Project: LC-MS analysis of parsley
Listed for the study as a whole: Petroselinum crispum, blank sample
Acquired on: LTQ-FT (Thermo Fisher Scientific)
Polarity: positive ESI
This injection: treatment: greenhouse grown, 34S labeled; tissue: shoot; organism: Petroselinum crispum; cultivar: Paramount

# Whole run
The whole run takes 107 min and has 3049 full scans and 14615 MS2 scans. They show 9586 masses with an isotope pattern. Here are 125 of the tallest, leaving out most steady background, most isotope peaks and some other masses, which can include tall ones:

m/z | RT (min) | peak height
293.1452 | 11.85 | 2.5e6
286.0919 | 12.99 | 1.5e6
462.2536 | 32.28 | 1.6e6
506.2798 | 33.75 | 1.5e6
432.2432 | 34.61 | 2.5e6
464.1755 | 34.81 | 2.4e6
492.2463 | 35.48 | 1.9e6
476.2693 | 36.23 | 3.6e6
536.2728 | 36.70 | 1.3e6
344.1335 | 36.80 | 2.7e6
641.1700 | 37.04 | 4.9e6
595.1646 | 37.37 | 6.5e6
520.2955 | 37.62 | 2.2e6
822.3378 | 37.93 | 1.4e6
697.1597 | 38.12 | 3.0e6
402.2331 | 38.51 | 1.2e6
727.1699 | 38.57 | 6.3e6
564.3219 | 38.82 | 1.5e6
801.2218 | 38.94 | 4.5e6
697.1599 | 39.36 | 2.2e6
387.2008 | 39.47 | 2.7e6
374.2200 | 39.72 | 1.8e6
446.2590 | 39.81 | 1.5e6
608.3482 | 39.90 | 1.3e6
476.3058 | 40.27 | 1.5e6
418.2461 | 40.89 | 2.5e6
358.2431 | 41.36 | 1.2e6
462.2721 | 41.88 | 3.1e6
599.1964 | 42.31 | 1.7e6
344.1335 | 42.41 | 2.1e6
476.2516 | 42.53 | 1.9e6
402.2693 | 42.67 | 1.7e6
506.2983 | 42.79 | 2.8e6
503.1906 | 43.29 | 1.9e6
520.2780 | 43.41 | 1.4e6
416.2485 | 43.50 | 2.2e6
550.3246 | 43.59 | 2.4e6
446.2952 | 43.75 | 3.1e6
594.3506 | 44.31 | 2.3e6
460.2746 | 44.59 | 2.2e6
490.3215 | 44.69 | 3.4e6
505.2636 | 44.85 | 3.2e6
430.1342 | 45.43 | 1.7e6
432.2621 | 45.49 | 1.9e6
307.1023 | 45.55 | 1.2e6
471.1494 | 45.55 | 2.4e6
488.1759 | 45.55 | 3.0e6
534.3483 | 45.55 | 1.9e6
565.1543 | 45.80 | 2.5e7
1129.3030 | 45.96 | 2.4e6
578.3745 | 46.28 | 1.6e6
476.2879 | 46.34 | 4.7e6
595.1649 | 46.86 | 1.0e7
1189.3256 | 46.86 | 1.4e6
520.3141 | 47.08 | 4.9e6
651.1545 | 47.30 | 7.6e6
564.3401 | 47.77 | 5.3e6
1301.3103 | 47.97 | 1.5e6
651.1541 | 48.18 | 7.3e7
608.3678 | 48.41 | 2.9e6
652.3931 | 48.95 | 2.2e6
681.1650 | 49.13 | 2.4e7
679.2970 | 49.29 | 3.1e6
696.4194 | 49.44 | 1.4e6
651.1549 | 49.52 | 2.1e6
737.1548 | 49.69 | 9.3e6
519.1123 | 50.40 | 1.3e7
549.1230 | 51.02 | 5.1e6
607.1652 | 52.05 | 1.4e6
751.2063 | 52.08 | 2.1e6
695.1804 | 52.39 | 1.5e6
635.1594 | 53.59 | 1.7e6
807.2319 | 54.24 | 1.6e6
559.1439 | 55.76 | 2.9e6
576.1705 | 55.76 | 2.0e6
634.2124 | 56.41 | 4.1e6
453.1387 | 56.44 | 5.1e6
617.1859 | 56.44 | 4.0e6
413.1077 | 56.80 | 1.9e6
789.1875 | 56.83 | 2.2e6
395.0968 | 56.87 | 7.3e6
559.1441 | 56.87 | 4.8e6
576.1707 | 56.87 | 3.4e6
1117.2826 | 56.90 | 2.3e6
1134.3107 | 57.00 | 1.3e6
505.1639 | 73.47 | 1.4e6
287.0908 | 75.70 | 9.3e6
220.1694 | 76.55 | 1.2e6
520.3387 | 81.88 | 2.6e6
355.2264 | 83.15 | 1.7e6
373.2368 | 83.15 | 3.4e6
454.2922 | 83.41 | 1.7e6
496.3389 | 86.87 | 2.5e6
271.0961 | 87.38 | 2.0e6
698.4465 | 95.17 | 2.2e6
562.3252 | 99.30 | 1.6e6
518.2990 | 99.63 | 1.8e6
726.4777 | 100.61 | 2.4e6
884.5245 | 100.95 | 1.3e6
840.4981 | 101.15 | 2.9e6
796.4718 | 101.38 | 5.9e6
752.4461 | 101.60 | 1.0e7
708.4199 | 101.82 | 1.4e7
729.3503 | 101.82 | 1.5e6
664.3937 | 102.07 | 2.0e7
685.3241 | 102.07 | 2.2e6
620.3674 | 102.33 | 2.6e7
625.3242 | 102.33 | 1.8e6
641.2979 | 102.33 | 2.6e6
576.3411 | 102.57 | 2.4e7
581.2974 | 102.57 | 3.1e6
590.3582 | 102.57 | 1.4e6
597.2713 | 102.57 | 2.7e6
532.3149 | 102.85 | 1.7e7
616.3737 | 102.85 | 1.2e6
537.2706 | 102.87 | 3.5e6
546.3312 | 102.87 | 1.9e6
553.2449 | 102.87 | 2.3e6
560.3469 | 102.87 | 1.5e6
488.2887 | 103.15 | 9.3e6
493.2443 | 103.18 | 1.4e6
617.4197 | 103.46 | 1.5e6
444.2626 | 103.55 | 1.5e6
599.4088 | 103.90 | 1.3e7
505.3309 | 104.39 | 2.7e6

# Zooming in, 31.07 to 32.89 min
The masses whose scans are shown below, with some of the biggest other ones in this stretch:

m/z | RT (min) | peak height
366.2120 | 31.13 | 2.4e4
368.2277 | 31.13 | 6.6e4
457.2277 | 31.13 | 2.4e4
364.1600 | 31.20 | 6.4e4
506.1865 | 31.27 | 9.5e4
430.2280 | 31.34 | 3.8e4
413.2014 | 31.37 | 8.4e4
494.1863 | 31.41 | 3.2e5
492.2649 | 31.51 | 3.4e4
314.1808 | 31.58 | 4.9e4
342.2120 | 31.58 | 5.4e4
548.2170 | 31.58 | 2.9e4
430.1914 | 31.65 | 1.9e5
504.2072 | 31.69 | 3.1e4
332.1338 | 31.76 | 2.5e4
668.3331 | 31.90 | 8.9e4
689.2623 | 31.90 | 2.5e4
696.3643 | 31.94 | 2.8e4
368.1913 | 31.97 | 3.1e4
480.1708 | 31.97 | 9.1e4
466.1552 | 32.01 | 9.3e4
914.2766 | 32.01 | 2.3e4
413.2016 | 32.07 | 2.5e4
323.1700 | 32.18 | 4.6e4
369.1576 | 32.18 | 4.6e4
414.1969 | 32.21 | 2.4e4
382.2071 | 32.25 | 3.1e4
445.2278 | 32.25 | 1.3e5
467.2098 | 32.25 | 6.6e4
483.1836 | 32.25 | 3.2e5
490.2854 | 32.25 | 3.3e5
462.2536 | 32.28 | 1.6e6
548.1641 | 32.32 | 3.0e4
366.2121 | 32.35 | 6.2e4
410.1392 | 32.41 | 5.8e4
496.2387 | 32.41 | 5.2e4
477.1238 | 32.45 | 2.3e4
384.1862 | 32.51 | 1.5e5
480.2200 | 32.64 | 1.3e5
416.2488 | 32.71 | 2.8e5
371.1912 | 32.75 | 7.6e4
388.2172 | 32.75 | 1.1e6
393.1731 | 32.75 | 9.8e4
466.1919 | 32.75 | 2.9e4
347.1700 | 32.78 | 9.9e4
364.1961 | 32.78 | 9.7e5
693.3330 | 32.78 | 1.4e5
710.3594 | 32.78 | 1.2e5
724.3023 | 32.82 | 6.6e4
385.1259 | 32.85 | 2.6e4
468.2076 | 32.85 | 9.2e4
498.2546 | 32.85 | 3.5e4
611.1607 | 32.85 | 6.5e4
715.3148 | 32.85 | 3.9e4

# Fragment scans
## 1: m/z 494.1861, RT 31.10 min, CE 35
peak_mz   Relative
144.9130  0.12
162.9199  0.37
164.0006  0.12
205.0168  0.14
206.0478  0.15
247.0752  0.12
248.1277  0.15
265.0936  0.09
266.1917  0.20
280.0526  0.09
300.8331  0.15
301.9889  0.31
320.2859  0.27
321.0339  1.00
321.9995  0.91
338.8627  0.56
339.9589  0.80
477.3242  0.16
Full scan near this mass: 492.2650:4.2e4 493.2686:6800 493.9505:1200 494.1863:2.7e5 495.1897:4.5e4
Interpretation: Ion formula C20H32NO13+; adduct and structure open. A better scan would help confirm this. Some main peaks are unassigned, so the spectrum may be mixed.

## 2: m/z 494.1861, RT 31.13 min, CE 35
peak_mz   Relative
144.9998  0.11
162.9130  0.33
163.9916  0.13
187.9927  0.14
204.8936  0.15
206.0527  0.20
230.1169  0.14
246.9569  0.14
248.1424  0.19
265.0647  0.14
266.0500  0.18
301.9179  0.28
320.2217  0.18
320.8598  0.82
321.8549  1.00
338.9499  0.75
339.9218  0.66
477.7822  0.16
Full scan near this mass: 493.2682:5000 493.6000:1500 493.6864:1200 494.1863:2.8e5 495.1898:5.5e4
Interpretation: Ion formula C20H32NO13+; adduct and structure open. A better scan would help confirm this. Some main peaks are unassigned, so the spectrum may be mixed.

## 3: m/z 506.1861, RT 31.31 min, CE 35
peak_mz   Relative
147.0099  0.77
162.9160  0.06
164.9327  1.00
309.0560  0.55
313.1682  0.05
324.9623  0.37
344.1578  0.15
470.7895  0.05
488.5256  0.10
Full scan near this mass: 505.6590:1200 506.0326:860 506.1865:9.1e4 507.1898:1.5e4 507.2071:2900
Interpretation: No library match. Tentative formulas, best first: C17H38N3O8P2S+, score 0.16.

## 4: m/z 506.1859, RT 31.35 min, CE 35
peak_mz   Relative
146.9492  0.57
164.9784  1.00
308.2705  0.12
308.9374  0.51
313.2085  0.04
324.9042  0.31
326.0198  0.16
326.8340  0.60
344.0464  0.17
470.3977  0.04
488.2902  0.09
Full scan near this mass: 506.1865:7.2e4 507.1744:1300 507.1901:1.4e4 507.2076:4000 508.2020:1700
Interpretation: Ion formula C21H32NO13+; adduct and structure open. A better scan would help confirm this. Some main peaks are unassigned, so the spectrum may be mixed.

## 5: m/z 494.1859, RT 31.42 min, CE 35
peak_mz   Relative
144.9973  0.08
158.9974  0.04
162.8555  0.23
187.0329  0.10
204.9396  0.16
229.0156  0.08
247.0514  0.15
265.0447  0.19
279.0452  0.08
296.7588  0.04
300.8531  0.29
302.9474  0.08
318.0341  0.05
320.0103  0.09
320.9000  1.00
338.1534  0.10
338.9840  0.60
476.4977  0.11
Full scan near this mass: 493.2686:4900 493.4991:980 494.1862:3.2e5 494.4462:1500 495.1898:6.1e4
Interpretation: Ion formula C20H32NO13+; adduct and structure open. A better scan would help confirm this. Some main peaks are unassigned, so the spectrum may be mixed.

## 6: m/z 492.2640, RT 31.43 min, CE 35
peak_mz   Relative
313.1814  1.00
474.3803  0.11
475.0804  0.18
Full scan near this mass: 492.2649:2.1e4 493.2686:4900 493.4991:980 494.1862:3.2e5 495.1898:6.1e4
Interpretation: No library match. Tentative formulas, best first: C23H44NO6P2+, score 0.25.

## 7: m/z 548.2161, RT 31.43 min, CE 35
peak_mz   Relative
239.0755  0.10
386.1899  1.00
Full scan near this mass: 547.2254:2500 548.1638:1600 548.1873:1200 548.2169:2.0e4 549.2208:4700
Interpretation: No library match. Tentative formulas, best first: C31H31N3NaO5+, score 0.23; C24H38NO11S+, score 0.10.

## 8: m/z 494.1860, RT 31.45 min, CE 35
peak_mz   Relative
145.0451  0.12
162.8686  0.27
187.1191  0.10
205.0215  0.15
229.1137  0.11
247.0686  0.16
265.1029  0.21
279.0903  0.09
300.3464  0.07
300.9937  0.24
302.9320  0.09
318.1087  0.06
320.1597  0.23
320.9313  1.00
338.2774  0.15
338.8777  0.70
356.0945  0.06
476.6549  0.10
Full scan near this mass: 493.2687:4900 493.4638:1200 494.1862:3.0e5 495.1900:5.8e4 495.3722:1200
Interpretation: Ion formula C20H32NO13+; adduct and structure open. A better scan would help confirm this. Some main peaks are unassigned, so the spectrum may be mixed.

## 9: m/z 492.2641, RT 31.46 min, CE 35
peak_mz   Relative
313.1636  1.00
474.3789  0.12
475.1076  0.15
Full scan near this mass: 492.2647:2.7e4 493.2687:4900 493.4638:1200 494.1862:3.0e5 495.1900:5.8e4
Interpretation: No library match. Tentative formulas, best first: C23H44NO6P2+, score 0.10.

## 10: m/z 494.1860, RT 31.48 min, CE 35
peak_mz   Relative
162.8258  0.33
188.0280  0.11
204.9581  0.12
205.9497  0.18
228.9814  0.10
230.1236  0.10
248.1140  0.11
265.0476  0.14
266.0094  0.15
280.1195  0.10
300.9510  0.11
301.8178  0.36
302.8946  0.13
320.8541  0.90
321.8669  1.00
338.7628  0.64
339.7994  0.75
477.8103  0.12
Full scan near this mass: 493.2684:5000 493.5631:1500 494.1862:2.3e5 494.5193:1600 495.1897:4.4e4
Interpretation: Ion formula C20H32NO13+; adduct and structure open. A better scan would help confirm this. Some main peaks are unassigned, so the spectrum may be mixed.

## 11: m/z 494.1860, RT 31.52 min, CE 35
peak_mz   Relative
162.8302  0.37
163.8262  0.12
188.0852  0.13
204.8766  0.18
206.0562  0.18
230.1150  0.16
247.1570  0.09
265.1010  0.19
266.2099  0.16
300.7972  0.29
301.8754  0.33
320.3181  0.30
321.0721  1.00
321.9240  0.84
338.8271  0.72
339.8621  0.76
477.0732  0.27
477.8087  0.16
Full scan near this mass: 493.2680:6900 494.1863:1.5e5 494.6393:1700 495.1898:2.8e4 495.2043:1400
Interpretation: Ion formula C20H32NO13+; adduct and structure open. A better scan would help confirm this. Some main peaks are unassigned, so the spectrum may be mixed.

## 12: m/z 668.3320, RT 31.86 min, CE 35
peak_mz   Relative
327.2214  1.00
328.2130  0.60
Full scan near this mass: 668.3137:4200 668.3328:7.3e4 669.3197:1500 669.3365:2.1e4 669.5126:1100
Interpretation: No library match. Tentative formulas, best first: C35H52NNaO8P+, score 0.10.

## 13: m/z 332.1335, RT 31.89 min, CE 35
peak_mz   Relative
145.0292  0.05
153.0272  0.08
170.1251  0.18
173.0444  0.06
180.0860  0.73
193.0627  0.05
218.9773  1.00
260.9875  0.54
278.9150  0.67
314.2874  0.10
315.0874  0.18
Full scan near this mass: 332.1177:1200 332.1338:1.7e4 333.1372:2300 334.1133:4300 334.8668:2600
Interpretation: Ion formula C14H22NO8+; adduct and structure open. A better scan would help confirm this. Some main peaks are unassigned, so the spectrum may be mixed.

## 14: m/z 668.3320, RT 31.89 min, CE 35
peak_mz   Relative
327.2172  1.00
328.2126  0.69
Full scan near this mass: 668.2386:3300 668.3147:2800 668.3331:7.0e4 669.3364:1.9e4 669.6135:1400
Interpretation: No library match. Tentative formulas, best first: C26H54NO18+, score 0.28.

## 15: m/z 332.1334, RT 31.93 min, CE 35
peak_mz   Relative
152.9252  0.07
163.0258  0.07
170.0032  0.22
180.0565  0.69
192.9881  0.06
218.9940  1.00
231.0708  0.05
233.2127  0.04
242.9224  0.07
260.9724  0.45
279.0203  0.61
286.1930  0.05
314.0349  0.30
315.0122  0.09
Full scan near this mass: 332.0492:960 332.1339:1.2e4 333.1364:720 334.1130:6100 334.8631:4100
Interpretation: Ion formula C14H22NO8+; adduct and structure open. A better scan would help confirm this. Some main peaks are unassigned, so the spectrum may be mixed.

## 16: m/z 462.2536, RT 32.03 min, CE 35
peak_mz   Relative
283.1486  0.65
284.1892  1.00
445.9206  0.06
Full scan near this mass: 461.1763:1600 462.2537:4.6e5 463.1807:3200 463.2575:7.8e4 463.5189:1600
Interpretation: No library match. Tentative formulas, best first: C31H32N3O+, score 0.33.

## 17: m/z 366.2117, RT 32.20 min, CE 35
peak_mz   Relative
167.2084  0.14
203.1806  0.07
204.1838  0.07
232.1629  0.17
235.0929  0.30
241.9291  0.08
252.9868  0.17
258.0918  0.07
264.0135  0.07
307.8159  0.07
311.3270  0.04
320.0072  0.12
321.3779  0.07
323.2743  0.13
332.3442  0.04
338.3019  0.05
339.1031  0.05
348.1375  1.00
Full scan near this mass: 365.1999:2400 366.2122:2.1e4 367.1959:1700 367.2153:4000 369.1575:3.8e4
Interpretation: Ion formula C16H32NO8+; adduct and structure open. A better scan would help confirm this. Some main peaks are unassigned, so the spectrum may be mixed.

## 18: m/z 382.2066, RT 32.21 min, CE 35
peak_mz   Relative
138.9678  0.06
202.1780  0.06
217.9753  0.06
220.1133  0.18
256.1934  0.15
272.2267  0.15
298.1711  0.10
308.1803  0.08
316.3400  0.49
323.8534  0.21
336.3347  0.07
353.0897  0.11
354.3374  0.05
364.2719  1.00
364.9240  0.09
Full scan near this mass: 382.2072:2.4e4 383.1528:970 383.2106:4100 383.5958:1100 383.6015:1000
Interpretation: Best ion formula, uncertain: C16H32NO9+. Another ion of the same compound would help confirm this. Some main peaks are unassigned, so the spectrum may be mixed.

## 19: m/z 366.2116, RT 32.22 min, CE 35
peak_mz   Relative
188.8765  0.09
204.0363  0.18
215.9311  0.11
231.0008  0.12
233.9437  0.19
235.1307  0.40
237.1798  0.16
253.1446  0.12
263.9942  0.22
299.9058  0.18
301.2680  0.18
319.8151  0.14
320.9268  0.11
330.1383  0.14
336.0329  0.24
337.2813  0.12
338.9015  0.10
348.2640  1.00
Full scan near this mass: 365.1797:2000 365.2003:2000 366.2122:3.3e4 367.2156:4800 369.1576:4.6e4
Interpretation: Ion formula C16H32NO8+; adduct and structure open. A better scan would help confirm this. Some main peaks are unassigned, so the spectrum may be mixed.

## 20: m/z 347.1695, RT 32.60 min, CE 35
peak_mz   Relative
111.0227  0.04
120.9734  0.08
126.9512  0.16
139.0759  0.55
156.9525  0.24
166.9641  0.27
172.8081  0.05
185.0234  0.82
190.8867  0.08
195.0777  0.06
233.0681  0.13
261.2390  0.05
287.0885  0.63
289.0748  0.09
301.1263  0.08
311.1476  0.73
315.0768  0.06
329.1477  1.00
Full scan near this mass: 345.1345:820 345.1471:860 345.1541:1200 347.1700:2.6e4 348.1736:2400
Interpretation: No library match. Formula: undetermined. Precursor loses 2 H2O to 311.1476.

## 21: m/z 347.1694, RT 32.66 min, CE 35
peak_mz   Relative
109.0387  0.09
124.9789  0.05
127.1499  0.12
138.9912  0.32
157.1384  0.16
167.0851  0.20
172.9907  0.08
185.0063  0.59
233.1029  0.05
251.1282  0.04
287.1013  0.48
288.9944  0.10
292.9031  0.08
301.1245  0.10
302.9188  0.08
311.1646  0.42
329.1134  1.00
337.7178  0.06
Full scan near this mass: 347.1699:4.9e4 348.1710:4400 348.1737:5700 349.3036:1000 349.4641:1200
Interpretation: Best ion formula, uncertain: C16H27O8+. The call may need more than this one scan. Some main peaks are unassigned, so the spectrum may be mixed.

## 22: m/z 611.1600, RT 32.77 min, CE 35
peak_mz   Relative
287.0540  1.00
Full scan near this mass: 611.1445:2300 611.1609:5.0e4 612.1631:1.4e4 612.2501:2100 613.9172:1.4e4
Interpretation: Ion formula C27H31O16+; adduct and structure open. A better scan would help confirm this. Confidence 0.94.
Ranked candidates: Cyanidin-3-O-sophoroside, [O-]c1cc(-c2[o+]c3cc(O)cc(O)c3cc2OC2OC(CO)C(O)C(O)C2OC2OC(CO)C(O)C(O)C2O)ccc1O as [M+H]+, p=7%; Luteolin-7,3'-di-O-glucoside, O=c1cc(-c2ccc(O)c(OC3OC(CO)C(O)C(O)C3O)c2)oc2cc(OC3OC(CO)C(O)C(O)C3O)cc(O)c12 as [M+H]+, p=4%; Cyanidin 3-gentiobioside, OCC1OC(OCC2OC(Oc3cc4c(O)cc(O)cc4[o+]c3-c3ccc(O)c(O)c3)C(O)C(O)C2O)C(O)C(O)C1O as [M]+, p=3%; Cyanidin 3,3'-diglucoside, OCC1OC(Oc2cc(-c3[o+]c4cc(O)cc(O)c4cc3OC3OC(CO)C(O)C(O)C3O)ccc2O)C(O)C(O)C1O as [M]+, p=3%; something else, p=83%
Assigned peaks: 287.0540: C15H11O6+

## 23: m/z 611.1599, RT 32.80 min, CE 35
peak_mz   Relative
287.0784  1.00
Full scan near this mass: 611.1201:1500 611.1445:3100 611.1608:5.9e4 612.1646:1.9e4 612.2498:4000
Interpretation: Ion formula C27H31O16+; adduct and structure open. A better scan would help confirm this.

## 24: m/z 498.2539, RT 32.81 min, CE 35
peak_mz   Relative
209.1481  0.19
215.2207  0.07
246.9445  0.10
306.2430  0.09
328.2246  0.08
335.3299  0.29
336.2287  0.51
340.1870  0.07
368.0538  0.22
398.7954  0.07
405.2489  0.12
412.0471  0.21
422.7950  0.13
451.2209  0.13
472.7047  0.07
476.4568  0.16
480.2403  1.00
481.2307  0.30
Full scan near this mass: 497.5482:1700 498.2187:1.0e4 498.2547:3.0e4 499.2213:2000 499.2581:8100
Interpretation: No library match. Tentative formulas, best first: C22H42N3NaO4PS+, score 0.85. If right, neutral C22H42N3O4PS, [M+Na]+.

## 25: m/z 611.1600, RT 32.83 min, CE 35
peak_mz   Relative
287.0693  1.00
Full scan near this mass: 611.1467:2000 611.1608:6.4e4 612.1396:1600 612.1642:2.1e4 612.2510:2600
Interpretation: Ion formula C27H31O16+; adduct and structure open. A better scan would help confirm this. Confidence 0.94.
Ranked candidates: Cyanidin-3-O-sophoroside, [O-]c1cc(-c2[o+]c3cc(O)cc(O)c3cc2OC2OC(CO)C(O)C(O)C2OC2OC(CO)C(O)C(O)C2O)ccc1O as [M+H]+, p=7%; Luteolin-7,3'-di-O-glucoside, O=c1cc(-c2ccc(O)c(OC3OC(CO)C(O)C(O)C3O)c2)oc2cc(OC3OC(CO)C(O)C(O)C3O)cc(O)c12 as [M+H]+, p=4%; Cyanidin 3-gentiobioside, OCC1OC(OCC2OC(Oc3cc4c(O)cc(O)cc4[o+]c3-c3ccc(O)c(O)c3)C(O)C(O)C2O)C(O)C(O)C1O as [M]+, p=3%; Cyanidin 3,3'-diglucoside, OCC1OC(Oc2cc(-c3[o+]c4cc(O)cc(O)c4cc3OC3OC(CO)C(O)C(O)C3O)ccc2O)C(O)C(O)C1O as [M]+, p=3%; something else, p=83%
Assigned peaks: 287.0693: C19H11O3+

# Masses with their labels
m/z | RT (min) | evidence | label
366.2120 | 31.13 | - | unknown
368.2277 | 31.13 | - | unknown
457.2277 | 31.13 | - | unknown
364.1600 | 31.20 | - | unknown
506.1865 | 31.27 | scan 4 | probably C21H32NO13+ (the spectrum may be mixed)
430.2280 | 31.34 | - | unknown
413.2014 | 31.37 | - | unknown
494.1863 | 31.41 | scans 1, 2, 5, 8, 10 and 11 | probably C20H32NO13+ (the spectrum may be mixed)
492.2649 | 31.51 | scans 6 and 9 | unknown
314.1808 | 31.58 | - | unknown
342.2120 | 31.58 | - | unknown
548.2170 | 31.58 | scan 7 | unknown
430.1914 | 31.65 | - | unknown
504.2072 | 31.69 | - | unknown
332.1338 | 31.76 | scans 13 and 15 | probably C14H22NO8+ (the spectrum may be mixed)
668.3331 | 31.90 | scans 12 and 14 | unknown
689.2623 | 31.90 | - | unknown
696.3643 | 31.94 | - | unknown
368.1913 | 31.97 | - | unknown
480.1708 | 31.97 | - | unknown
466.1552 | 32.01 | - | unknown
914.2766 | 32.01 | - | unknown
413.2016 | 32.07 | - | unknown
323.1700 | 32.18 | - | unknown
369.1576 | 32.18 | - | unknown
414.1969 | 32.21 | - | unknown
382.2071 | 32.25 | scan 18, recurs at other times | tentatively C16H32NO9+ (the spectrum may be mixed) (perhaps background, or a peak's tail)
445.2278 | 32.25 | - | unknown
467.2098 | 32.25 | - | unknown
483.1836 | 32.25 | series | likely a PEG-type polymer or detergent, in a series with steps of C2H4O
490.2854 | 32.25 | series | likely a PEG-type polymer or detergent, in a series with steps of C2H4O
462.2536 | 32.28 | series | likely a PEG-type polymer or detergent, in a series with steps of C2H4O
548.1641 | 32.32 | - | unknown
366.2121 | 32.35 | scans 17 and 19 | probably C16H32NO8+ (the spectrum may be mixed)
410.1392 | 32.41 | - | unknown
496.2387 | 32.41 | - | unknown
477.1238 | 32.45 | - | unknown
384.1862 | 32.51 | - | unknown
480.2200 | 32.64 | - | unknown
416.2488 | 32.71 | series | likely a PEG-type polymer or detergent, in a series with steps of C2H4O
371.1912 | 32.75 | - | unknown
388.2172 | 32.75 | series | likely a PEG-type polymer or detergent, in a series with steps of C2H4O
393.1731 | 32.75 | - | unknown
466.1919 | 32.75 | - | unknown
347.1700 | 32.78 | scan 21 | tentatively C16H27O8+ (the spectrum may be mixed), which with 364.1961, 385.1259 and 715.3148 fits [M+H]+ of C16H26O8
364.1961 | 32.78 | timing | probably [M+NH4]+ of the molecule that gives 347.1700 (tentatively C16H26O8)
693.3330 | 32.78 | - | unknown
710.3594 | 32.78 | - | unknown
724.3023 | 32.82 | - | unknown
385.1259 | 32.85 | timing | probably [M+K]+ of the molecule that gives 347.1700 (tentatively C16H26O8)
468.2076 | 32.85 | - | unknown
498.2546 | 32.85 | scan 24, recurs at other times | unknown (perhaps background, or a peak's tail)
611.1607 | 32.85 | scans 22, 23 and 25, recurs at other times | probably C27H31O16+ (perhaps background, or a peak's tail)
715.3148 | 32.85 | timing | probably [2M+Na]+ of the molecule that gives 347.1700 (tentatively C16H26O8)

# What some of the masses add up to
- At 32.78 min, 4 masses probably come from one molecule, C16H26O8: 347.1700 [M+H]+, 364.1961 [M+NH4]+, 385.1259 [M+K]+ and 715.3148 [2M+Na]+.